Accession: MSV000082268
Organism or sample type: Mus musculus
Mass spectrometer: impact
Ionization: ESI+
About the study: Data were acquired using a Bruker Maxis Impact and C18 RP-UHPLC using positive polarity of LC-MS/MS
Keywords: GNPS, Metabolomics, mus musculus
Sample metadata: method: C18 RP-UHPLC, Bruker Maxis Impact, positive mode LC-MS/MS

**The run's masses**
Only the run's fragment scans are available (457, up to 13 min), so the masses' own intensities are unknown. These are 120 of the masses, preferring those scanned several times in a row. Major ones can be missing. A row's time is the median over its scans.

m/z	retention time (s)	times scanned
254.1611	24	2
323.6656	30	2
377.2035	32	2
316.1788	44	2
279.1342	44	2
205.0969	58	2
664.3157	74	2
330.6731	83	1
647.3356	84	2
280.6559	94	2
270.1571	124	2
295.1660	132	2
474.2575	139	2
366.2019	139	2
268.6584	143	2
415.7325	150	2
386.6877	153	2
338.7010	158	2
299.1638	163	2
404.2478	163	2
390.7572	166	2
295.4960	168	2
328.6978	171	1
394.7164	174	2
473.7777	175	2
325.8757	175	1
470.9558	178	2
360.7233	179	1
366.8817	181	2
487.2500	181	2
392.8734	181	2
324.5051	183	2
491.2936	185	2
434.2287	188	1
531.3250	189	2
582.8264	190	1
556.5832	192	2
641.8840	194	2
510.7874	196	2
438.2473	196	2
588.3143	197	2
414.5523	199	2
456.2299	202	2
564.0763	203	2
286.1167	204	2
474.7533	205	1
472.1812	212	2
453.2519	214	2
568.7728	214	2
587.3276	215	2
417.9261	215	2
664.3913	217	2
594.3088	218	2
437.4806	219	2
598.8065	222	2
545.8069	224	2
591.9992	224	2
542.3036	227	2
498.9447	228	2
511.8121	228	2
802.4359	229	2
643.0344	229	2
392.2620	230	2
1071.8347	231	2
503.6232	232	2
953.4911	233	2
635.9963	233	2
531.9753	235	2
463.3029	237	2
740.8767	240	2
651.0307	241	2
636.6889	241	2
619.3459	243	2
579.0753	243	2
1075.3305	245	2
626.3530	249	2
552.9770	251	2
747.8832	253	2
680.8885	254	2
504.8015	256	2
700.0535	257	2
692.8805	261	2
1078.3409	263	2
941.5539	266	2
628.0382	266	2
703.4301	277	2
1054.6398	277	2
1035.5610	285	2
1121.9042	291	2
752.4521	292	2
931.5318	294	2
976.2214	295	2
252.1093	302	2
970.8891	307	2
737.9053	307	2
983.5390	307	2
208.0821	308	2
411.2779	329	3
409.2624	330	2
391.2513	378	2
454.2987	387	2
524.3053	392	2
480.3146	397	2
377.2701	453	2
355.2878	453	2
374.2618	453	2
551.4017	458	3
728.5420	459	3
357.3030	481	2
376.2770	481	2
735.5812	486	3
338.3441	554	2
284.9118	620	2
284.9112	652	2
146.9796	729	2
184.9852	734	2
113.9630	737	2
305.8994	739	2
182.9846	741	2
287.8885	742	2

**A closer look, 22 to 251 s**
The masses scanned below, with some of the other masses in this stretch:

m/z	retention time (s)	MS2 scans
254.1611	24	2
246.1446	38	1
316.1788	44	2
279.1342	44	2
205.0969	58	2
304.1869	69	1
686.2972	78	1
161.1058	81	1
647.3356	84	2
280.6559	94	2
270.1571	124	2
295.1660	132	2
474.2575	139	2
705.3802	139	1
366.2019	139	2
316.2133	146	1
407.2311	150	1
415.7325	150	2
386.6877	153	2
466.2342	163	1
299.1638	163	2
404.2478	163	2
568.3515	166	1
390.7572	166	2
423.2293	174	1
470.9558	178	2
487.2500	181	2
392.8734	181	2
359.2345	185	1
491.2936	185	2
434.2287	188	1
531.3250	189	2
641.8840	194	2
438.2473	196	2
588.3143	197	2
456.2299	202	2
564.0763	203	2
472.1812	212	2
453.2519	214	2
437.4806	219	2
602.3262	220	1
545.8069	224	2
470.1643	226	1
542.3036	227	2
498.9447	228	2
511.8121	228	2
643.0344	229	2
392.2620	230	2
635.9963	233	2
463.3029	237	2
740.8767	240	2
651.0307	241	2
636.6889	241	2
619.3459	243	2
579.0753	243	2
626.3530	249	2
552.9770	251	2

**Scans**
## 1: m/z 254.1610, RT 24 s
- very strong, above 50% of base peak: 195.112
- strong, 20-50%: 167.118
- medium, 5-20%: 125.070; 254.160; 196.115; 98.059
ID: Tentatively Verpacamide A, NC(N)=NCCCC1NC(=O)C2CCCN2C1=O or a related isomer (C11H19N5O2, [M+H]+).

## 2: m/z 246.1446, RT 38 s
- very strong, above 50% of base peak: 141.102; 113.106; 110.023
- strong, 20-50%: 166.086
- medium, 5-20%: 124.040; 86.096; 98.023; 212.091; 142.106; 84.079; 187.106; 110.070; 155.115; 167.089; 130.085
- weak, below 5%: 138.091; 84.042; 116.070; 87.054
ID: Tentatively Asn-Leu, CC(C)CC(NC(=O)C(N)CC(N)=O)C(=O)O or a related isomer (C10H19N3O4, [M+H]+).

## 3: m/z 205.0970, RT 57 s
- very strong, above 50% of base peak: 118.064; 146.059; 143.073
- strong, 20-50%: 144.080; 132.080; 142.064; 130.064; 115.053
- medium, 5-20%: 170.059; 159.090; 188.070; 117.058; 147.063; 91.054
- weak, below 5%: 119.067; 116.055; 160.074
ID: Precursor loses NH3 to 188.070, H2O + NH3 to 170.059, CH2O2 to 159.090, C2H5NO2 to 130.064. [M+H]+ of C11H12N2O2, probably Tryptophan, NC(Cc1c[nH]c2ccccc12)C(=O)O. Likely class: Indoles and derivatives.
Possible structures for C11H12N2O2 [M+H]+ (probability):
- Tryptophan, NC(Cc1c[nH]c2ccccc12)C(=O)O, p=72%
- other, p=28%

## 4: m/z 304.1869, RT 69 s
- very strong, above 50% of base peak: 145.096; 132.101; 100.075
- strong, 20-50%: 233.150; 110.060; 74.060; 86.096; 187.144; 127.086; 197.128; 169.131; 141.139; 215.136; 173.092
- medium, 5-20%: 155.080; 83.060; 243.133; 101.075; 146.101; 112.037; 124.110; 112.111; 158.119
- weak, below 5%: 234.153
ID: Tentative composition C13H26N3O5+. A better scan would help confirm this.
Possible structures for C13H25N3O5 [M+H]+ (probability):
- Ala-Thr-Leu, CC(C)CC(NC(=O)C(NC(=O)C(C)N)C(C)O)C(=O)O, p=8%
- Ala-Thr-Ile, CCC(C)C(NC(=O)C(NC(=O)C(C)N)C(C)O)C(=O)O, p=3%
- other, p=89%

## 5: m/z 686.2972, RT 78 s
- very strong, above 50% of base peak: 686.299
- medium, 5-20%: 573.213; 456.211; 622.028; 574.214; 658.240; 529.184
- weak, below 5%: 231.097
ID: Ion C26H45N7NaO13+, likely [M+Na]+ of C26H45N7O13; structure open. This ion alone may not settle the call.

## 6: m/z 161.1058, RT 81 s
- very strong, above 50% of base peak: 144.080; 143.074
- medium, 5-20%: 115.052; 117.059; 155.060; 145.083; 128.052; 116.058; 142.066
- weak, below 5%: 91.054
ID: [M+H]+ of C10H12N2, probably Tryptamine, NCCc1c[nH]c2ccccc12. Likely class: Indoles and derivatives.
Possible structures for C10H12N2 [M+H]+ (probability):
- Tryptamine, NCCc1c[nH]c2ccccc12, p=82%
- other, p=18%

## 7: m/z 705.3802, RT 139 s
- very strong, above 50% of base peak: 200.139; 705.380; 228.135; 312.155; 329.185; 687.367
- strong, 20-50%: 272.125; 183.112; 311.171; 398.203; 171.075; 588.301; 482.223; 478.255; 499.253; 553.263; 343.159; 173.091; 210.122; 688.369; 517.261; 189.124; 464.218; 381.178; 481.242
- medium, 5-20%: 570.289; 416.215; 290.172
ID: Precursor loses H2O to 687.367. Ion C29H53N8O12+, likely [M+H]+ of C29H52N8O12; structure open.

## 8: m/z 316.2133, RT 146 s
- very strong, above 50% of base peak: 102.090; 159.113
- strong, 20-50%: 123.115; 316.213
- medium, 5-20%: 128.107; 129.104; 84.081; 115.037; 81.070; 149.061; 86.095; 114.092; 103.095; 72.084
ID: Ion C16H30NO5+, likely [M+H]+ of C16H29NO5; structure open. A better scan would help confirm this.
Possible structures for C16H29NO5 [M+H]+ (probability):
- COC(=O)CCC(=O)OCCN1C(C)(C)CC(O)CC1(C)C, p=9%
- CC1(C)CC(OC(=O)CCCC(=O)O)CC(C)(C)N1CCO (in silico), p=3%
- other, p=88%

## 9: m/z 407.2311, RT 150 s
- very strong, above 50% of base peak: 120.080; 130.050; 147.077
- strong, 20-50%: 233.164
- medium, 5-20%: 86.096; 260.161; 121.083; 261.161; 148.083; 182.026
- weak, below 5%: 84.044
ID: Tentatively Phe-Leu-Gln, CC(C)CC(NC(=O)C(N)Cc1ccccc1)C(=O)NC(CCC(N)=O)C(=O)O or a related isomer (C20H30N4O5, [M+H]+). Likely class: Polypeptides.
Possible structures for C20H30N4O5 [M+H]+ (probability):
- Phe-Leu-Gln, CC(C)CC(NC(=O)C(N)Cc1ccccc1)C(=O)NC(CCC(N)=O)C(=O)O, p=41%
- Phe-Ile-Gln, CCC(C)C(NC(=O)C(N)Cc1ccccc1)C(=O)NC(CCC(N)=O)C(=O)O, p=8%
- other, p=51%

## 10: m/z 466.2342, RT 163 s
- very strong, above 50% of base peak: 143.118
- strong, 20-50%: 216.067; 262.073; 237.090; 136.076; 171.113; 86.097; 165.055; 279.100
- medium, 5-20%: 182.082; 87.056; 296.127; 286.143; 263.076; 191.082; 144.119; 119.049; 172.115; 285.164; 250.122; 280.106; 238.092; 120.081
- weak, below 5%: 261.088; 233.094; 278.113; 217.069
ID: Ion C21H32N5O7+, likely [M+H]+ of C21H31N5O7; structure open. Likely class: Polypeptides. A better scan would help confirm this.
Possible structures for C21H31N5O7 [M+H]+ (probability):
- CC(C)CC(NC(=O)CN)C(=O)NC(CC(N)=O)C(=O)NC(Cc1ccc(O)cc1)C(=O)O (in silico), p=12%
- other, p=88%

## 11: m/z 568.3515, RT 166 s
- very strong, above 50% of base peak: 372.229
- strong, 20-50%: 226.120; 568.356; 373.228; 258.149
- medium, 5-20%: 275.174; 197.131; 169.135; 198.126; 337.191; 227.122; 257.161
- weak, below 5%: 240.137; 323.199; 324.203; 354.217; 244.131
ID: [M+H]+ of C26H45N7O7; probably CC(C)C(NC(=O)C1CCCN1)C(=O)N1CCCC1C(=O)NC(CCC(N)=O)C(=O)NC(CCCCN)C(=O)O or a near isomer.

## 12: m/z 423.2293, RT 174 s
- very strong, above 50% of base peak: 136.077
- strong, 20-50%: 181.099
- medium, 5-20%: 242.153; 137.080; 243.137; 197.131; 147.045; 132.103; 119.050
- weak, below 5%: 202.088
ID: Tentative composition C20H31N4O6+. A better scan would help confirm this.
Possible structures for C20H30N4O6 [M+H]+ (probability):
- Tyr-Gln-Leu, CC(C)CC(NC(=O)C(CCC(N)=O)NC(=O)C(N)Cc1ccc(O)cc1)C(=O)O, p=22%
- Tyr-Gln-Ile, CCC(C)C(NC(=O)C(CCC(N)=O)NC(=O)C(N)Cc1ccc(O)cc1)C(=O)O, p=7%
- other, p=71%

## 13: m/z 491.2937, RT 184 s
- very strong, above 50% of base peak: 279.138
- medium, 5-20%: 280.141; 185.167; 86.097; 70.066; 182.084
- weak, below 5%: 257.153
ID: Ion C25H39N4O6+, likely [M+H]+ of C25H38N4O6; structure open. Some main peaks are unassigned, so the spectrum may be mixed.

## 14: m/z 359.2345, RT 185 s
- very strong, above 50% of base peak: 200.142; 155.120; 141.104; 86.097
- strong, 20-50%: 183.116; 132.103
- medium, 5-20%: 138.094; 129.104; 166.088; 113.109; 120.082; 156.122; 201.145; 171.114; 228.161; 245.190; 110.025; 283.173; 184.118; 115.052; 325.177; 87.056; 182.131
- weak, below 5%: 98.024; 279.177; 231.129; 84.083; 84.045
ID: Ion C16H31N4O5+, likely [M+H]+ of C16H30N4O5; structure open. Likely class: Polypeptides.

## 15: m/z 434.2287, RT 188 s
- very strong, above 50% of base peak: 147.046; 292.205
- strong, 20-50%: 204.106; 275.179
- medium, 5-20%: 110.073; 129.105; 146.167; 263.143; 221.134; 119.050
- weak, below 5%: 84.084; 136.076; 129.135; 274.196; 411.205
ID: Tentative composition C22H32N3O6+. This ion alone may not settle the call.

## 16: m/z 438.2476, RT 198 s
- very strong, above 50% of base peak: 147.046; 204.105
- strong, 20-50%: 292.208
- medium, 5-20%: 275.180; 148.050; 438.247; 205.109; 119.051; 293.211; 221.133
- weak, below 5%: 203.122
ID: The ion is C21H33N4O6+. The selected precursor is its M+1 isotope peak.

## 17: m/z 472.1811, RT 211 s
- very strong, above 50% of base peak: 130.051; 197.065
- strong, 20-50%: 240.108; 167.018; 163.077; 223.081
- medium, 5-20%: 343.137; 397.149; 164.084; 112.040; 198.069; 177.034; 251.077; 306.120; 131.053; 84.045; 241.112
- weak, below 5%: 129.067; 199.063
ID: Precursor loses C2H5NO2 to 397.149, C5H7NO3 to 343.137. Ion C20H30N3O8S+, likely [M+H]+ of C20H29N3O8S; structure open. A better scan would help confirm this.
Possible structures for C20H29N3O8S [M+H]+ (probability):
- CC(C)(C)c1cc(O)c(SCC(NC(=O)CCC(N)C(=O)O)C(=O)NCC(=O)O)cc1O, p=10%
- other, p=90%

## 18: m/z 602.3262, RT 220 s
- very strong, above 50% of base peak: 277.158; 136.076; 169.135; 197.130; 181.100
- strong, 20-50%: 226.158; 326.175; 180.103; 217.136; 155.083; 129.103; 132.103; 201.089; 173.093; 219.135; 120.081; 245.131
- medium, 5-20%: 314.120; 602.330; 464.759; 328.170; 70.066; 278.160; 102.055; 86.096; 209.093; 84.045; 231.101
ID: Ion C30H44N5O8+, likely [M+H]+ of C30H43N5O8; structure open. A better scan would help confirm this.
Possible structures for C30H43N5O8 [M+H]+ (probability):
- COC(=O)C(Cc1ccccc1)NC(=O)C1CCCN1C(=O)C(CCC(=O)O)NC(=O)C(NC(=O)C1CCCN1)C(C)C (in silico), p=16%
- other, p=84%

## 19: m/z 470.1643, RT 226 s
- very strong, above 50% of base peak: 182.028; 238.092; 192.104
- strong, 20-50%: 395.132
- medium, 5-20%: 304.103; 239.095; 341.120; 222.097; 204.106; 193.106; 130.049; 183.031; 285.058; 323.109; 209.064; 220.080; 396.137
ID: Precursor loses C2H5NO2 to 395.132, C5H7NO3 to 341.120. Ion C20H28N3O8S+, likely [M+H]+ of C20H27N3O8S; structure open. A better scan would help confirm this.

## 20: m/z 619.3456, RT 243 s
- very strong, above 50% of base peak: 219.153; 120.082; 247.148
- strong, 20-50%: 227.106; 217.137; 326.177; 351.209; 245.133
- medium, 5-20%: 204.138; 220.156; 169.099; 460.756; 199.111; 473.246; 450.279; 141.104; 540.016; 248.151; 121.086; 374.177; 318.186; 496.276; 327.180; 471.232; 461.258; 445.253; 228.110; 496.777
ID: Tentative composition C30H47N6O8+. The call may need more than this one scan.

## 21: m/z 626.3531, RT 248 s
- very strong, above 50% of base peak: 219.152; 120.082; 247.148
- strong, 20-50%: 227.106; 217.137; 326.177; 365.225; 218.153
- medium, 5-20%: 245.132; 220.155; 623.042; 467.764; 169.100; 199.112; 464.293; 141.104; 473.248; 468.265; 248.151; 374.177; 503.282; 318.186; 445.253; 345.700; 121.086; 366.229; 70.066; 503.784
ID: Precursor loses C6H10O5 to 464.293. Ion C32H52NO11+, likely [M+H]+ of C32H51NO11; structure open. Likely class: Steroids and steroid derivatives. A better scan would help confirm this.
Possible structures for C32H51NO11 [M+H]+ (probability):
- Glycochenodeoxycholic acid 3-glucuronide, CC(CCC(=O)NCC(=O)O)C1CCC2C3C(O)CC4CC(OC5OC(C(=O)O)C(O)C(O)C5O)CCC4(C)C3CCC12C, p=21%
- CC(CCC(=O)NCC(=O)O)C1CCC2C3CCC4CC(OC5OC(C(=O)O)C(O)C(O)C5O)CCC4(C)C3CC(O)C12C (in silico), p=9%
- other, p=70%

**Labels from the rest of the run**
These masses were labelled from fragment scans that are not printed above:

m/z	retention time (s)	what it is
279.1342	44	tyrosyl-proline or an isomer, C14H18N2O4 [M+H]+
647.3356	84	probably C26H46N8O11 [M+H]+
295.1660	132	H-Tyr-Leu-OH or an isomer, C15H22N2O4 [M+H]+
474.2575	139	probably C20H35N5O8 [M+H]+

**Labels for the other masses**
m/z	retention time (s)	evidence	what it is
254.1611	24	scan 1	tentatively Verpacamide A or an isomer, C11H19N5O2 [M+H]+
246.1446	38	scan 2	tentatively Asn-Leu or an isomer, C10H19N3O4 [M+H]+
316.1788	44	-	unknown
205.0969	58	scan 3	likely Tryptophan, C11H12N2O2 [M+H]+
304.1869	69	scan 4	tentatively C13H26N3O5+
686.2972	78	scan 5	probably C26H45N7O13 [M+Na]+
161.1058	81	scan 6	likely Tryptamine, C10H12N2 [M+H]+
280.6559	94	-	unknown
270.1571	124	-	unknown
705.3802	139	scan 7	probably C29H52N8O12 [M+H]+
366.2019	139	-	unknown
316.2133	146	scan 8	probably C16H29NO5 [M+H]+
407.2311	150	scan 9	tentatively Phe-Leu-Gln or an isomer, C20H30N4O5 [M+H]+
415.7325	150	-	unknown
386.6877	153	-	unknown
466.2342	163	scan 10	probably C21H31N5O7 [M+H]+
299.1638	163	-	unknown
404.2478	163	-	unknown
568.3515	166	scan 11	likely CC(C)C(NC(=O)C1CCCN1)C(=O)N1CCCC1C(=O)NC(CCC(N)=O)C(=O)NC(CCCCN)C(=O)O or an isomer, C26H45N7O7 [M+H]+
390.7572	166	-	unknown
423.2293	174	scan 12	tentatively C20H31N4O6+
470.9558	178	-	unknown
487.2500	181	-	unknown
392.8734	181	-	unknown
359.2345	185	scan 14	probably C16H30N4O5 [M+H]+
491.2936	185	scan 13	probably C25H38N4O6 [M+H]+ (the spectrum may be mixed)
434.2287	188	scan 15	tentatively C22H32N3O6+
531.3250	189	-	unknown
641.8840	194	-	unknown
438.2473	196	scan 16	perhaps an isotope peak of C21H33N4O6+
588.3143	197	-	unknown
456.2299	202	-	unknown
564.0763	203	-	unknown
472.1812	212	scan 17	probably C20H29N3O8S [M+H]+
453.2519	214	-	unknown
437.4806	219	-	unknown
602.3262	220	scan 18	probably C30H43N5O8 [M+H]+
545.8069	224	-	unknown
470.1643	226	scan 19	probably C20H27N3O8S [M+H]+
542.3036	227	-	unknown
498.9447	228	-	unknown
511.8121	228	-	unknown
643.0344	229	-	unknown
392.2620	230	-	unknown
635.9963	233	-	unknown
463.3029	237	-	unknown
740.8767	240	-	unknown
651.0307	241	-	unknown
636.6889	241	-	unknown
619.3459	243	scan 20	tentatively C30H47N6O8+
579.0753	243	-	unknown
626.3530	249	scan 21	probably C32H51NO11 [M+H]+
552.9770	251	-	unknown